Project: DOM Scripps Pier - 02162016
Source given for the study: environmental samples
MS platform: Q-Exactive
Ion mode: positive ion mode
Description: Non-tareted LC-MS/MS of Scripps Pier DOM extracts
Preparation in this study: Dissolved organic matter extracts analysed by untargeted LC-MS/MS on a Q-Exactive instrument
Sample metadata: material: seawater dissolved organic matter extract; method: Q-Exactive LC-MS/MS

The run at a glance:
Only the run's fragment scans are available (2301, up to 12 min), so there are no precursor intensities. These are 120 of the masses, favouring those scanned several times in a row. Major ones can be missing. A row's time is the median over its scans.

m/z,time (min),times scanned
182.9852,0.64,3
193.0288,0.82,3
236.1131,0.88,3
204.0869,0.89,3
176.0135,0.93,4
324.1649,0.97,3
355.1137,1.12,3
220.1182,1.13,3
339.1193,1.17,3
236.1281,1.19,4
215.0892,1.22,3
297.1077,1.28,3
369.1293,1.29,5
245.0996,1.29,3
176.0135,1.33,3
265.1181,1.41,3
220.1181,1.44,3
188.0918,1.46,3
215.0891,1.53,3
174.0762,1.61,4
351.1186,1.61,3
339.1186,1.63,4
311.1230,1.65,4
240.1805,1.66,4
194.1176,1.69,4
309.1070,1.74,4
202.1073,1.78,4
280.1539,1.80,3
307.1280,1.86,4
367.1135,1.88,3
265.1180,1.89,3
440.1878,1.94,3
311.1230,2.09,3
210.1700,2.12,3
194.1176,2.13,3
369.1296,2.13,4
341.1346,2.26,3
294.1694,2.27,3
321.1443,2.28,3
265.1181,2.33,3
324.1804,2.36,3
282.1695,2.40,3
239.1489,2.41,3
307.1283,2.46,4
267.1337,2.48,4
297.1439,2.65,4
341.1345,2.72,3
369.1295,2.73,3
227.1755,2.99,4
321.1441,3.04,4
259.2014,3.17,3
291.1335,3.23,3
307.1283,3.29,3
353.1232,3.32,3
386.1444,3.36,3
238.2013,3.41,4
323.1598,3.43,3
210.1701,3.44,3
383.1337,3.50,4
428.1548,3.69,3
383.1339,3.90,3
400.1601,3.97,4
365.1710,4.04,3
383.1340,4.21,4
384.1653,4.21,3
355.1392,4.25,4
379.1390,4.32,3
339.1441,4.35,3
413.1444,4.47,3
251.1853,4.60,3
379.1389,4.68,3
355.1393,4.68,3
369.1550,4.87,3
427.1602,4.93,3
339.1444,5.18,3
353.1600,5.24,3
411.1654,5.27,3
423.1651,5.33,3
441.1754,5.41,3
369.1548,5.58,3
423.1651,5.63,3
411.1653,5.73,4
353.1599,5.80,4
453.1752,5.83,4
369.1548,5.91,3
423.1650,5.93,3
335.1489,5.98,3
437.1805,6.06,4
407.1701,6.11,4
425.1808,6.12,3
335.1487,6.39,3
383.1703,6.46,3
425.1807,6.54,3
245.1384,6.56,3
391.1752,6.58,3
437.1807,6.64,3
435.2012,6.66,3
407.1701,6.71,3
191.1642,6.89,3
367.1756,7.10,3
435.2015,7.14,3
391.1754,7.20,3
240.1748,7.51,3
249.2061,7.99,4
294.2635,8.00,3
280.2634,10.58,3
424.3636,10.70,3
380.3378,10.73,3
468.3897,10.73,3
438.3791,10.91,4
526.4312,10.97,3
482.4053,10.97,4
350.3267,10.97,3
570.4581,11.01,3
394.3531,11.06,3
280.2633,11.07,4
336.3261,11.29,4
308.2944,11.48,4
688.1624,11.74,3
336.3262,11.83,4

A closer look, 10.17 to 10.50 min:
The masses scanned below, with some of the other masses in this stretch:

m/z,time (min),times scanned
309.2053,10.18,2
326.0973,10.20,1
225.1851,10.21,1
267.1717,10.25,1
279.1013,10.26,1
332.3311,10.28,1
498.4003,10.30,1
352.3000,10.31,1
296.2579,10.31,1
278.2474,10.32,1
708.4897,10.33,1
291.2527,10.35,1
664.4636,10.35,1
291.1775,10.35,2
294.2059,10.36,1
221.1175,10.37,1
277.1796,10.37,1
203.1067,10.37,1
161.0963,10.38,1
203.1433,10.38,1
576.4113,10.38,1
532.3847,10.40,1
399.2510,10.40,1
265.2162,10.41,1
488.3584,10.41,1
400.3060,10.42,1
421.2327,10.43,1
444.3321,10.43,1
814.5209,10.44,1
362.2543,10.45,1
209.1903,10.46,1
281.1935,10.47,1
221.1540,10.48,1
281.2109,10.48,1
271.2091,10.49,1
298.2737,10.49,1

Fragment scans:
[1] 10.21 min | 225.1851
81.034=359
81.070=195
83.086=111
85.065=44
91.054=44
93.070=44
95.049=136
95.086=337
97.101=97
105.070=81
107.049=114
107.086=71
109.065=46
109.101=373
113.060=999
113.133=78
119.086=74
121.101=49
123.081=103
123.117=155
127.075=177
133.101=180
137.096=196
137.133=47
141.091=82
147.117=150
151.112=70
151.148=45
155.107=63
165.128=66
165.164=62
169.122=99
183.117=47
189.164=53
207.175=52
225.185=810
Composition C14H25O2+; not identified further. Confidence 1.00.
Peaks:
m/z 81.034 C5H5O+ (C9H20O lost)
m/z 81.070 C6H9+ (C8H16O2 lost)
m/z 83.086 C6H11+ (C8H14O2 lost)
m/z 85.065 C5H9O+ (C9H16O lost)
m/z 91.054 C7H7+
m/z 93.070 C7H9+ (C7H16O2 lost)
m/z 95.049 C6H7O+ (C8H18O lost)
m/z 95.086 C7H11+ (C7H14O2 lost)
m/z 97.101 C7H13+ (C7H12O2 lost)
m/z 105.070 C8H9+
m/z 107.049 C7H7O+
m/z 107.086 C8H11+ (C6H14O2 lost)
m/z 109.065 C7H9O+ (C7H16O lost)
m/z 109.101 C8H13+ (C6H12O2 lost)
m/z 113.060 C6H9O2+ (C8H16 lost)
m/z 113.133 C8H17+ (C6H8O2 lost)
m/z 119.086 C9H11+
m/z 121.101 C9H13+ (C5H12O2 lost)
m/z 123.081 C8H11O+ (C6H14O lost)
m/z 123.117 C9H15+ (C5H10O2 lost)
m/z 127.075 C7H11O2+ (C7H14 lost)
m/z 137.096 C9H13O+ (C5H12O lost)
m/z 137.133 C10H17+ (C4H8O2 lost)
m/z 141.091 C8H13O2+ (C6H12 lost)
m/z 147.117 C11H15+
m/z 151.112 C10H15O+ (C4H10O lost)
m/z 151.148 C11H19+ (C3H6O2 lost)
m/z 155.107 C9H15O2+ (C5H10 lost)
m/z 165.128 C11H17O+ (C3H8O lost)
m/z 165.164 C12H21+ (C2H4O2 lost)
m/z 169.122 C10H17O2+ (C4H8 lost)
m/z 189.164 C14H21+ (2 H2O lost)
m/z 207.175 C14H23O+ (H2O lost)
m/z 225.185 C14H25O2+ (precursor)

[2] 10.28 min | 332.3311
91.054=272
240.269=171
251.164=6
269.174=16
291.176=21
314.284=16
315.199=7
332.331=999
Benzyl-dimethyl-tetradecylammonium, CCCCCCCCCCCCCC[N+](C)(C)Cc1ccccc1 or a close isomer (C23H42N, [M]+). Confidence 0.97. Class: Benzene and substituted derivatives.
Peaks:
m/z 91.054 C7H7+
m/z 240.269 C16H34N+ (C7H8 lost)
m/z 332.331 C23H42N+ (precursor)

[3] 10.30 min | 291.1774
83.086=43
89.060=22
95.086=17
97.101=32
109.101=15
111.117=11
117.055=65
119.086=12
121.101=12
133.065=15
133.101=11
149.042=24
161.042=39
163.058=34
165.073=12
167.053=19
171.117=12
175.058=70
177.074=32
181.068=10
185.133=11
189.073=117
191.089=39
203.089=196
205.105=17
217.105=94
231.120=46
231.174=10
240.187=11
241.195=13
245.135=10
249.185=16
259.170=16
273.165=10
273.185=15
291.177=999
Ion formula probably C18H27OS+. Confidence 0.90.
Peaks:
m/z 83.086 C6H11+
m/z 95.086 C7H11+ (C11H16OS lost)
m/z 97.101 C7H13+ (C11H14OS lost)
m/z 109.101 C8H13+ (C10H14OS lost)
m/z 111.117 C8H15+ (C10H12OS lost)
m/z 119.086 C9H11+ (C9H16OS lost)
m/z 121.101 C9H13+ (C9H14OS lost)
m/z 133.065 C9H9O+ (C9H18S lost)
m/z 133.101 C10H13+ (C8H14OS lost)
m/z 149.042 C9H9S+ (C9H18O lost)
m/z 161.042 C10H9S+ (C8H18O lost)
m/z 163.058 C10H11S+ (C8H16O lost)
m/z 165.073 C10H13S+ (C8H14O lost)
m/z 167.053 C9H11OS+ (C9H16 lost)
m/z 171.117 C13H15+ (C5H12OS lost)
m/z 175.058 C11H11S+ (C7H16O lost)
m/z 177.074 C11H13S+ (C7H14O lost)
m/z 181.068 C10H13OS+ (C8H14 lost)
m/z 185.133 C14H17+ (C4H10OS lost)
m/z 189.073 C12H13S+ (C6H14O lost)
m/z 191.089 C12H15S+ (C6H12O lost)
m/z 203.089 C13H15S+ (C5H12O lost)
m/z 205.105 C13H17S+ (C5H10O lost)
m/z 217.105 C14H17S+ (C4H10O lost)
m/z 231.120 C15H19S+ (C3H8O lost)
m/z 231.174 C16H23O+ (C2H4S lost)
m/z 241.195 C18H25+ (H2OS lost)
m/z 291.177 C18H27OS+ (precursor)

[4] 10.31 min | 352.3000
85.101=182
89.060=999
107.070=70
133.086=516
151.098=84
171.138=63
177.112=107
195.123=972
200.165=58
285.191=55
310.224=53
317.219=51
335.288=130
Small ions: 151.098 C7H11N4+, 133.086 C6H13O3+, 107.070 C4H11O3+, 89.060 C4H9O2+, 85.101 C6H13+. No formula scored well. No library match.

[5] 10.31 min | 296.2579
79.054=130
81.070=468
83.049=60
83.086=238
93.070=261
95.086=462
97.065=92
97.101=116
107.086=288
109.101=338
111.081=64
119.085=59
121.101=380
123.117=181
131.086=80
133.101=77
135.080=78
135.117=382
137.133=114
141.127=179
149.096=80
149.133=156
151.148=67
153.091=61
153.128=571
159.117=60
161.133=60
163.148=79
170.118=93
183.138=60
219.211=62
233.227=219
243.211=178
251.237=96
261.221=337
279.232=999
Composition C18H34NO2+; not identified further. Confidence 1.00.
Peaks:
m/z 79.054 C6H7+
m/z 81.070 C6H9+
m/z 83.049 C5H7O+
m/z 83.086 C6H11+
m/z 93.070 C7H9+
m/z 95.086 C7H11+
m/z 97.065 C6H9O+ (C12H25NO lost)
m/z 97.101 C7H13+ (C11H21NO2 lost)
m/z 107.086 C8H11+ (C10H23NO2 lost)
m/z 109.101 C8H13+ (C10H21NO2 lost)
m/z 111.081 C7H11O+ (C11H23NO lost)
m/z 119.085 C9H11+
m/z 121.101 C9H13+ (C9H21NO2 lost)
m/z 123.117 C9H15+ (C9H19NO2 lost)
m/z 131.086 C10H11+
m/z 133.101 C10H13+
m/z 135.080 C9H11O+
m/z 135.117 C10H15+ (C8H19NO2 lost)
m/z 137.133 C10H17+ (C8H17NO2 lost)
m/z 141.127 C9H17O+ (C9H17NO lost)
m/z 149.096 C10H13O+
m/z 149.133 C11H17+ (C7H17NO2 lost)
m/z 151.148 C11H19+ (C7H15NO2 lost)
m/z 153.091 C9H13O2+ (C9H21N lost)
m/z 153.128 C10H17O+ (C8H17NO lost)
m/z 159.117 C12H15+
m/z 161.133 C12H17+
m/z 163.148 C12H19+ (C6H15NO2 lost)
m/z 170.118 C9H16NO2+ (C9H18 lost)
m/z 183.138 C11H19O2+ (C7H15N lost)
m/z 219.211 C16H27+ (C2H7NO2 lost)
m/z 233.227 C17H29+ (CH5NO2 lost)
m/z 243.211 C18H27+ (2 H2O + NH3 lost)
m/z 251.237 C17H31O+ (CH3NO lost)
m/z 261.221 C18H29O+ (H2O + NH3 lost)
m/z 279.232 C18H31O2+ (NH3 lost)

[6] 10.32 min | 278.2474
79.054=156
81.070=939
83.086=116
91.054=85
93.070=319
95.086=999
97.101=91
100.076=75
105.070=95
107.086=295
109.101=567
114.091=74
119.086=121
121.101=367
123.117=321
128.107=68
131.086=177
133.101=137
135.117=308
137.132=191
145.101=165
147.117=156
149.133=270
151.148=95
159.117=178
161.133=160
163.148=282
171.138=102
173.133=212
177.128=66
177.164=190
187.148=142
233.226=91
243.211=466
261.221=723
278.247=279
Composition C18H32NO+; not identified further. Confidence 0.96.
Peaks:
m/z 79.054 C6H7+ (C12H25NO lost)
m/z 81.070 C6H9+ (C12H23NO lost)
m/z 83.086 C6H11+ (C12H21NO lost)
m/z 91.054 C7H7+ (C11H25NO lost)
m/z 93.070 C7H9+ (C11H23NO lost)
m/z 95.086 C7H11+ (C11H21NO lost)
m/z 97.101 C7H13+ (C11H19NO lost)
m/z 100.076 C5H10NO+ (C13H22 lost)
m/z 105.070 C8H9+ (C10H23NO lost)
m/z 107.086 C8H11+ (C10H21NO lost)
m/z 109.101 C8H13+ (C10H19NO lost)
m/z 114.091 C6H12NO+ (C12H20 lost)
m/z 119.086 C9H11+ (C9H21NO lost)
m/z 121.101 C9H13+ (C9H19NO lost)
m/z 123.117 C9H15+ (C9H17NO lost)
m/z 128.107 C7H14NO+ (C11H18 lost)
m/z 131.086 C10H11+
m/z 133.101 C10H13+ (C8H19NO lost)
m/z 135.117 C10H15+ (C8H17NO lost)
m/z 137.132 C10H17+ (C8H15NO lost)
m/z 145.101 C11H13+
m/z 147.117 C11H15+ (C7H17NO lost)
m/z 149.133 C11H17+ (C7H15NO lost)
m/z 151.148 C11H19+ (C7H13NO lost)
m/z 161.133 C12H17+ (C6H15NO lost)
m/z 163.148 C12H19+ (C6H13NO lost)
m/z 177.128 C12H17O+ (C6H15N lost)
m/z 177.164 C13H21+ (C5H11NO lost)
m/z 233.226 C17H29+ (CH3NO lost)
m/z 243.211 C18H27+ (H2O + NH3 lost)
m/z 261.221 C18H29O+ (NH3 lost)
m/z 278.247 C18H32NO+ (precursor)

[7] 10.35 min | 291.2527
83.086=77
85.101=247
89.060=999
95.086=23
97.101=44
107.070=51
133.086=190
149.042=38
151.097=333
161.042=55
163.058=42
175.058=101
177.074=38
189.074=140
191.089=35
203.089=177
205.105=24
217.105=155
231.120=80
[M+H]+ of C16H34O4; a weak lead is 2-[2-(2-decoxyethoxy)ethoxy]ethanol, CCCCCCCCCCOCCOCCOCCO or something close to it. Confidence 0.55. Class: Organooxygen compounds.
Peaks:
m/z 83.086 C6H11+
m/z 85.101 C6H13+
m/z 97.101 C7H13+
m/z 107.070 C4H11O3+ (C12H24O lost)
m/z 151.097 C6H15O4+ (C10H20 lost)

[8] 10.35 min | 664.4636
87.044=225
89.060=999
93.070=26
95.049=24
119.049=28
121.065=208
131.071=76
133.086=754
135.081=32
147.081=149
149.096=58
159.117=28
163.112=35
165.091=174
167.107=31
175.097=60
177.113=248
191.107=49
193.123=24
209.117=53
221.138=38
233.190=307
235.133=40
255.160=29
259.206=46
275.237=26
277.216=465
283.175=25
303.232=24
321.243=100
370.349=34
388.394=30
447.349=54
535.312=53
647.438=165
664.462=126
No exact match. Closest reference: Nonoxynol-9, CCCCCCCCCc1ccc(OCCOCCOCCOCCOCCOCCOCCOCCOCCO)cc1 ([M+NH4]+ 634.4525), shifted by +30.0106 (+CH2O). Ion C34H66NO11+, neutral C34H62O11. The scaffold is a hypothesis.
Peaks:
m/z 87.044 C4H7O2+
m/z 89.060 C4H9O2+
m/z 93.070 C7H9+
m/z 95.049 C6H7O+
m/z 119.049 C8H7O+
m/z 121.065 C8H9O+
m/z 131.071 C6H11O3+
m/z 133.086 C6H13O3+
m/z 135.081 C9H11O+
m/z 147.081 C10H11O+
m/z 149.096 C10H13O+
m/z 163.112 C11H15O+
m/z 165.091 C10H13O2+
m/z 175.097 C8H15O4+
m/z 177.113 C8H17O4+
m/z 191.107 C12H15O2+
m/z 193.123 C12H17O2+
m/z 209.117 C12H17O3+
m/z 277.216 C18H29O2+
m/z 303.232 C20H31O2+
m/z 321.243 C20H33O3+
m/z 647.438 C34H63O11+ (NH3 lost)
m/z 664.462 C34H66NO11+ (precursor)

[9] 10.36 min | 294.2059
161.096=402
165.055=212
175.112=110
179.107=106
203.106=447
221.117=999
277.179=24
Composition C17H28NO3+; not identified further. Confidence 1.00. Class: Benzene and substituted derivatives.
Peaks:
m/z 161.096 C11H13O+ (C6H15NO2 lost)
m/z 165.055 C9H9O3+ (C8H19N lost)
m/z 175.112 C12H15O+ (C5H13NO2 lost)
m/z 179.107 C11H15O2+ (C6H13NO lost)
m/z 221.117 C13H17O3+ (C4H11N lost)

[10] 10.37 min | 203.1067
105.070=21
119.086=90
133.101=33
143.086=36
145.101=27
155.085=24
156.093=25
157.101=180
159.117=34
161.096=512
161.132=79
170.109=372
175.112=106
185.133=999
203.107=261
Composition C13H15O2+; not identified further.

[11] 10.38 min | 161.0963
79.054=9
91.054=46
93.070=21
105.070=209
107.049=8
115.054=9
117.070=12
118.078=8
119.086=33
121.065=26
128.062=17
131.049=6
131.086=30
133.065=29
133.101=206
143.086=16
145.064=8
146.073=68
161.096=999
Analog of 4-Phenyl-3-buten-2-one (CC(=O)C=Cc1ccccc1); mass difference +14.0157, +CH2. Likely C11H12O, observed as [M+H]+. Suggests one more CH2 (methylated form or homolog). The scaffold is a hypothesis.
Peaks:
m/z 79.054 C6H7+ (C5H6O lost)
m/z 91.054 C7H7+ (C4H6O lost)
m/z 93.070 C7H9+ (C4H4O lost)
m/z 105.070 C8H9+ (C3H4O lost)
m/z 107.049 C7H7O+ (C4H6 lost)
m/z 115.054 C9H7+ (C2H6O lost)
m/z 117.070 C9H9+ (C2H4O lost)
m/z 119.086 C9H11+ (C2H2O lost)
m/z 121.065 C8H9O+ (C3H4 lost)
m/z 131.049 C9H7O+ (C2H6 lost)
m/z 131.086 C10H11+ (CH2O lost)
m/z 133.101 C10H13+ (CO lost)
m/z 143.086 C11H11+ (H2O lost)
m/z 145.064 C10H9O+ (CH4 lost)
m/z 146.073 C10H10O+•
m/z 161.096 C11H13O+ (precursor)

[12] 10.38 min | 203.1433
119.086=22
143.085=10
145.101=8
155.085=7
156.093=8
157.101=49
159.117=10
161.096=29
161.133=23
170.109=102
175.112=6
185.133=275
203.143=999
Composition C14H19O+; not identified further. Confidence 1.00.
Peaks:
m/z 119.086 C9H11+ (C5H8O lost)
m/z 157.101 C12H13+ (C2H6O lost)
m/z 161.096 C11H13O+ (C3H6 lost)
m/z 161.133 C12H17+ (C2H2O lost)
m/z 170.109 C13H14+•
m/z 185.133 C14H17+ (H2O lost)
m/z 203.143 C14H19O+ (precursor)

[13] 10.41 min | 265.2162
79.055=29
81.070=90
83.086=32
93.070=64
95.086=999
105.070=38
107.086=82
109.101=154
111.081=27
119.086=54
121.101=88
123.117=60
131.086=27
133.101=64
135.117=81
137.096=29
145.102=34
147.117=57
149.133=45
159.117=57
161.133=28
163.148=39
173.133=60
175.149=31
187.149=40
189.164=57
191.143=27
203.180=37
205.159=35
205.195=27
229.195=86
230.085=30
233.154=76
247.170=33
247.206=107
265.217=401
Ion formula probably C17H29O2+. This scan alone may not settle the call. Confidence 0.73.
Peaks:
m/z 81.070 C6H9+ (C11H20O2 lost)
m/z 93.070 C7H9+ (C10H20O2 lost)
m/z 95.086 C7H11+ (C10H18O2 lost)
m/z 107.086 C8H11+ (C9H18O2 lost)
m/z 109.101 C8H13+ (C9H16O2 lost)
m/z 119.086 C9H11+ (C8H18O2 lost)
m/z 121.101 C9H13+ (C8H16O2 lost)
m/z 123.117 C9H15+ (C8H14O2 lost)
m/z 133.101 C10H13+ (C7H16O2 lost)
m/z 135.117 C10H15+ (C7H14O2 lost)
m/z 147.117 C11H15+ (C6H14O2 lost)
m/z 149.133 C11H17+ (C6H12O2 lost)
m/z 189.164 C14H21+ (C3H8O2 lost)
m/z 229.195 C17H25+ (2 H2O lost)
m/z 247.206 C17H27O+ (H2O lost)
m/z 265.217 C17H29O2+ (precursor)

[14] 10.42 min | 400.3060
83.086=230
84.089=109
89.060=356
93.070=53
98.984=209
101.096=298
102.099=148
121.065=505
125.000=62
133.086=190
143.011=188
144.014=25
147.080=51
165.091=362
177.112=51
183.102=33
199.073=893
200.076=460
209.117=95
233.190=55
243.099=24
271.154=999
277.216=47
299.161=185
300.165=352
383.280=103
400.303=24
Ion C22H42NO5+, likely [M+NH4]+ of C22H38O5; structure open. Confidence 0.99. Class: Benzene and substituted derivatives.
Peaks:
m/z 83.086 C6H11+
m/z 93.070 C7H9+
m/z 101.096 C6H13O+
m/z 121.065 C8H9O+
m/z 147.080 C10H11O+
m/z 165.091 C10H13O2+
m/z 209.117 C12H17O3+
m/z 271.154 C14H23O5+ (C8H19N lost)
m/z 383.280 C22H39O5+ (NH3 lost)
m/z 400.303 C22H42NO5+ (precursor)
Structure candidates for C22H38O5 [M+NH4]+, most likely first:
Triton X-45(n=4), CC(C)(C)CC(C)(C)c1ccc(OCCOCCOCCOCCO)cc1, p=44%
not listed, p=56%

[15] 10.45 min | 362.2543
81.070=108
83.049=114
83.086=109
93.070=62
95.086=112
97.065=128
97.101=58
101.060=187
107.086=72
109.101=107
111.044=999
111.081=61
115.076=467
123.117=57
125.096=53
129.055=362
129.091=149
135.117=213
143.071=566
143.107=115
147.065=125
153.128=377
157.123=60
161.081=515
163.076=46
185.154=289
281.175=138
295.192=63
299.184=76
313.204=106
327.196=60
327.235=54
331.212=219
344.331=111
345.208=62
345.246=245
Ion C18H36NO6+, likely [M+NH4]+ of C18H32O6; structure open. Confidence 0.98. Class: Fatty Acyls.
Peaks:
m/z 81.070 C6H9+
m/z 83.049 C5H7O+
m/z 83.086 C6H11+
m/z 93.070 C7H9+
m/z 95.086 C7H11+
m/z 97.065 C6H9O+
m/z 97.101 C7H13+
m/z 101.060 C5H9O2+
m/z 107.086 C8H11+
m/z 109.101 C8H13+
m/z 111.044 C6H7O2+
m/z 111.081 C7H11O+
m/z 115.076 C6H11O2+
m/z 123.117 C9H15+
m/z 125.096 C8H13O+
m/z 129.055 C6H9O3+
m/z 129.091 C7H13O2+
m/z 135.117 C10H15+
m/z 143.071 C7H11O3+
m/z 143.107 C8H15O2+
m/z 147.065 C6H11O4+
m/z 153.128 C10H17O+
m/z 157.123 C9H17O2+
m/z 161.081 C7H13O4+
m/z 163.076 C10H11O2+
m/z 185.154 C11H21O2+ (C7H15NO4 lost)
m/z 281.175 C16H25O4+
m/z 295.192 C17H27O4+
m/z 331.212 C17H31O6+ (CH5N lost)

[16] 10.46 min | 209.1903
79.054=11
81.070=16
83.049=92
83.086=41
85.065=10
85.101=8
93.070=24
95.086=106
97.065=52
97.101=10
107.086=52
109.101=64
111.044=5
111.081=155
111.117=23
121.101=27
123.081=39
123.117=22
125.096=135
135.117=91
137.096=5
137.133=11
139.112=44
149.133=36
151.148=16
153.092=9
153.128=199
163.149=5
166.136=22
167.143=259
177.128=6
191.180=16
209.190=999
Composition C14H25O+; not identified further. Confidence 1.00.
Peaks:
m/z 79.054 C6H7+ (C8H18O lost)
m/z 81.070 C6H9+ (C8H16O lost)
m/z 83.049 C5H7O+ (C9H18 lost)
m/z 83.086 C6H11+ (C8H14O lost)
m/z 93.070 C7H9+ (C7H16O lost)
m/z 95.086 C7H11+ (C7H14O lost)
m/z 97.065 C6H9O+ (C8H16 lost)
m/z 107.086 C8H11+ (C6H14O lost)
m/z 109.101 C8H13+ (C6H12O lost)
m/z 111.081 C7H11O+ (C7H14 lost)
m/z 111.117 C8H15+ (C6H10O lost)
m/z 121.101 C9H13+ (C5H12O lost)
m/z 123.081 C8H11O+ (C6H14 lost)
m/z 123.117 C9H15+ (C5H10O lost)
m/z 125.096 C8H13O+ (C6H12 lost)
m/z 135.117 C10H15+ (C4H10O lost)
m/z 137.133 C10H17+ (C4H8O lost)
m/z 139.112 C9H15O+ (C5H10 lost)
m/z 149.133 C11H17+ (C3H8O lost)
m/z 151.148 C11H19+ (C3H6O lost)
m/z 153.128 C10H17O+ (C4H8 lost)
m/z 167.143 C11H19O+ (C3H6 lost)
m/z 191.180 C14H23+ (H2O lost)
m/z 209.190 C14H25O+ (precursor)

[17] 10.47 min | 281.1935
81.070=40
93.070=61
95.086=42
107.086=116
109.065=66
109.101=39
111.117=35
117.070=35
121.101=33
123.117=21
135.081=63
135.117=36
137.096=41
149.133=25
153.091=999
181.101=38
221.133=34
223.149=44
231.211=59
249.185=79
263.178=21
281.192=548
Small ions: 135.081 C9H11O+, 109.065 C7H9O+, 107.086 C8H11+, 93.070 C7H9+. No formula scored well. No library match.

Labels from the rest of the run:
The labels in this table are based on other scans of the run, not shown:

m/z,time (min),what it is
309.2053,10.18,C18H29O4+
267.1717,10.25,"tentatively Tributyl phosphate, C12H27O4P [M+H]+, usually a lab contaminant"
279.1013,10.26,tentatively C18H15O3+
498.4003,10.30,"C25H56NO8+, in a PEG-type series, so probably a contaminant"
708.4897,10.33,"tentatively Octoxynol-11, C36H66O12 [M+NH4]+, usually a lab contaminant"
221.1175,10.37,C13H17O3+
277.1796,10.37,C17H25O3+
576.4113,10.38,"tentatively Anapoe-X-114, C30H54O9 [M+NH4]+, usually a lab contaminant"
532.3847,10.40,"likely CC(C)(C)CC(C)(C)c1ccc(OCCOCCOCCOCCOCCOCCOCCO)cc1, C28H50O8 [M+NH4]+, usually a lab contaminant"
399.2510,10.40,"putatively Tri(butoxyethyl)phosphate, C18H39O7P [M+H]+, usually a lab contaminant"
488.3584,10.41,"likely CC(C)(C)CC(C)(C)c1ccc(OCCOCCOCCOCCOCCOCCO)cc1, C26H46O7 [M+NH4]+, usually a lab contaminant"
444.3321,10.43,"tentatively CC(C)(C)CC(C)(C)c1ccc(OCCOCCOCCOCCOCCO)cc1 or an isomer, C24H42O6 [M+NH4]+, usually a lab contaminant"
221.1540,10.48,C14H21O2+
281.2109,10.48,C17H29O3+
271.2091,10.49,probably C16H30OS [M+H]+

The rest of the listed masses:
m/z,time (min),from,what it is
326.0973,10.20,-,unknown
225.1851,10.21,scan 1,C14H25O2+
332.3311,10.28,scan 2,"Benzyl-dimethyl-tetradecylammonium or an isomer, C23H42N [M]+, usually a lab contaminant"
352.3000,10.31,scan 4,unknown
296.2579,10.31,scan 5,C18H34NO2+
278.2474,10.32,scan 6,C18H32NO+
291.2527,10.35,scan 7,"tentatively 2-[2-(2-decoxyethoxy)ethoxy]ethanol or an isomer, C16H34O4 [M+H]+, usually a lab contaminant"
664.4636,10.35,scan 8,probably C34H62O11 [M+NH4]+
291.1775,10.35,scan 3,tentatively C18H27OS+
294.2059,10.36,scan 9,C17H28NO3+
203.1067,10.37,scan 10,probably C13H15O2+
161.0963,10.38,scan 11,probably C11H12O [M+H]+
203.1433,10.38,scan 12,C14H19O+
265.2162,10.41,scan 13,tentatively C17H29O2+
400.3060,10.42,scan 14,"probably C22H38O5 [M+NH4]+, in a PEG-type series, so probably a contaminant"
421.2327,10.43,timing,"probably [M+Na]+ of the molecule that gives 399.2510 (putatively Tri(butoxyethyl)phosphate), usually a lab contaminant"
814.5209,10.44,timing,"probably [2M+NH4]+ of the molecule that gives 399.2510 (putatively Tri(butoxyethyl)phosphate), usually a lab contaminant"
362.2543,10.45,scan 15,probably C18H32O6 [M+NH4]+
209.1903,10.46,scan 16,C14H25O+
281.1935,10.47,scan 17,unknown
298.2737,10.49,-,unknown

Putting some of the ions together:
- At 10.40 min, 3 masses probably come from one molecule, putatively Tri(butoxyethyl)phosphate (C18H39O7P), usually a lab contaminant: 399.2510 [M+H]+, 421.2327 [M+Na]+ and 814.5209 [2M+NH4]+.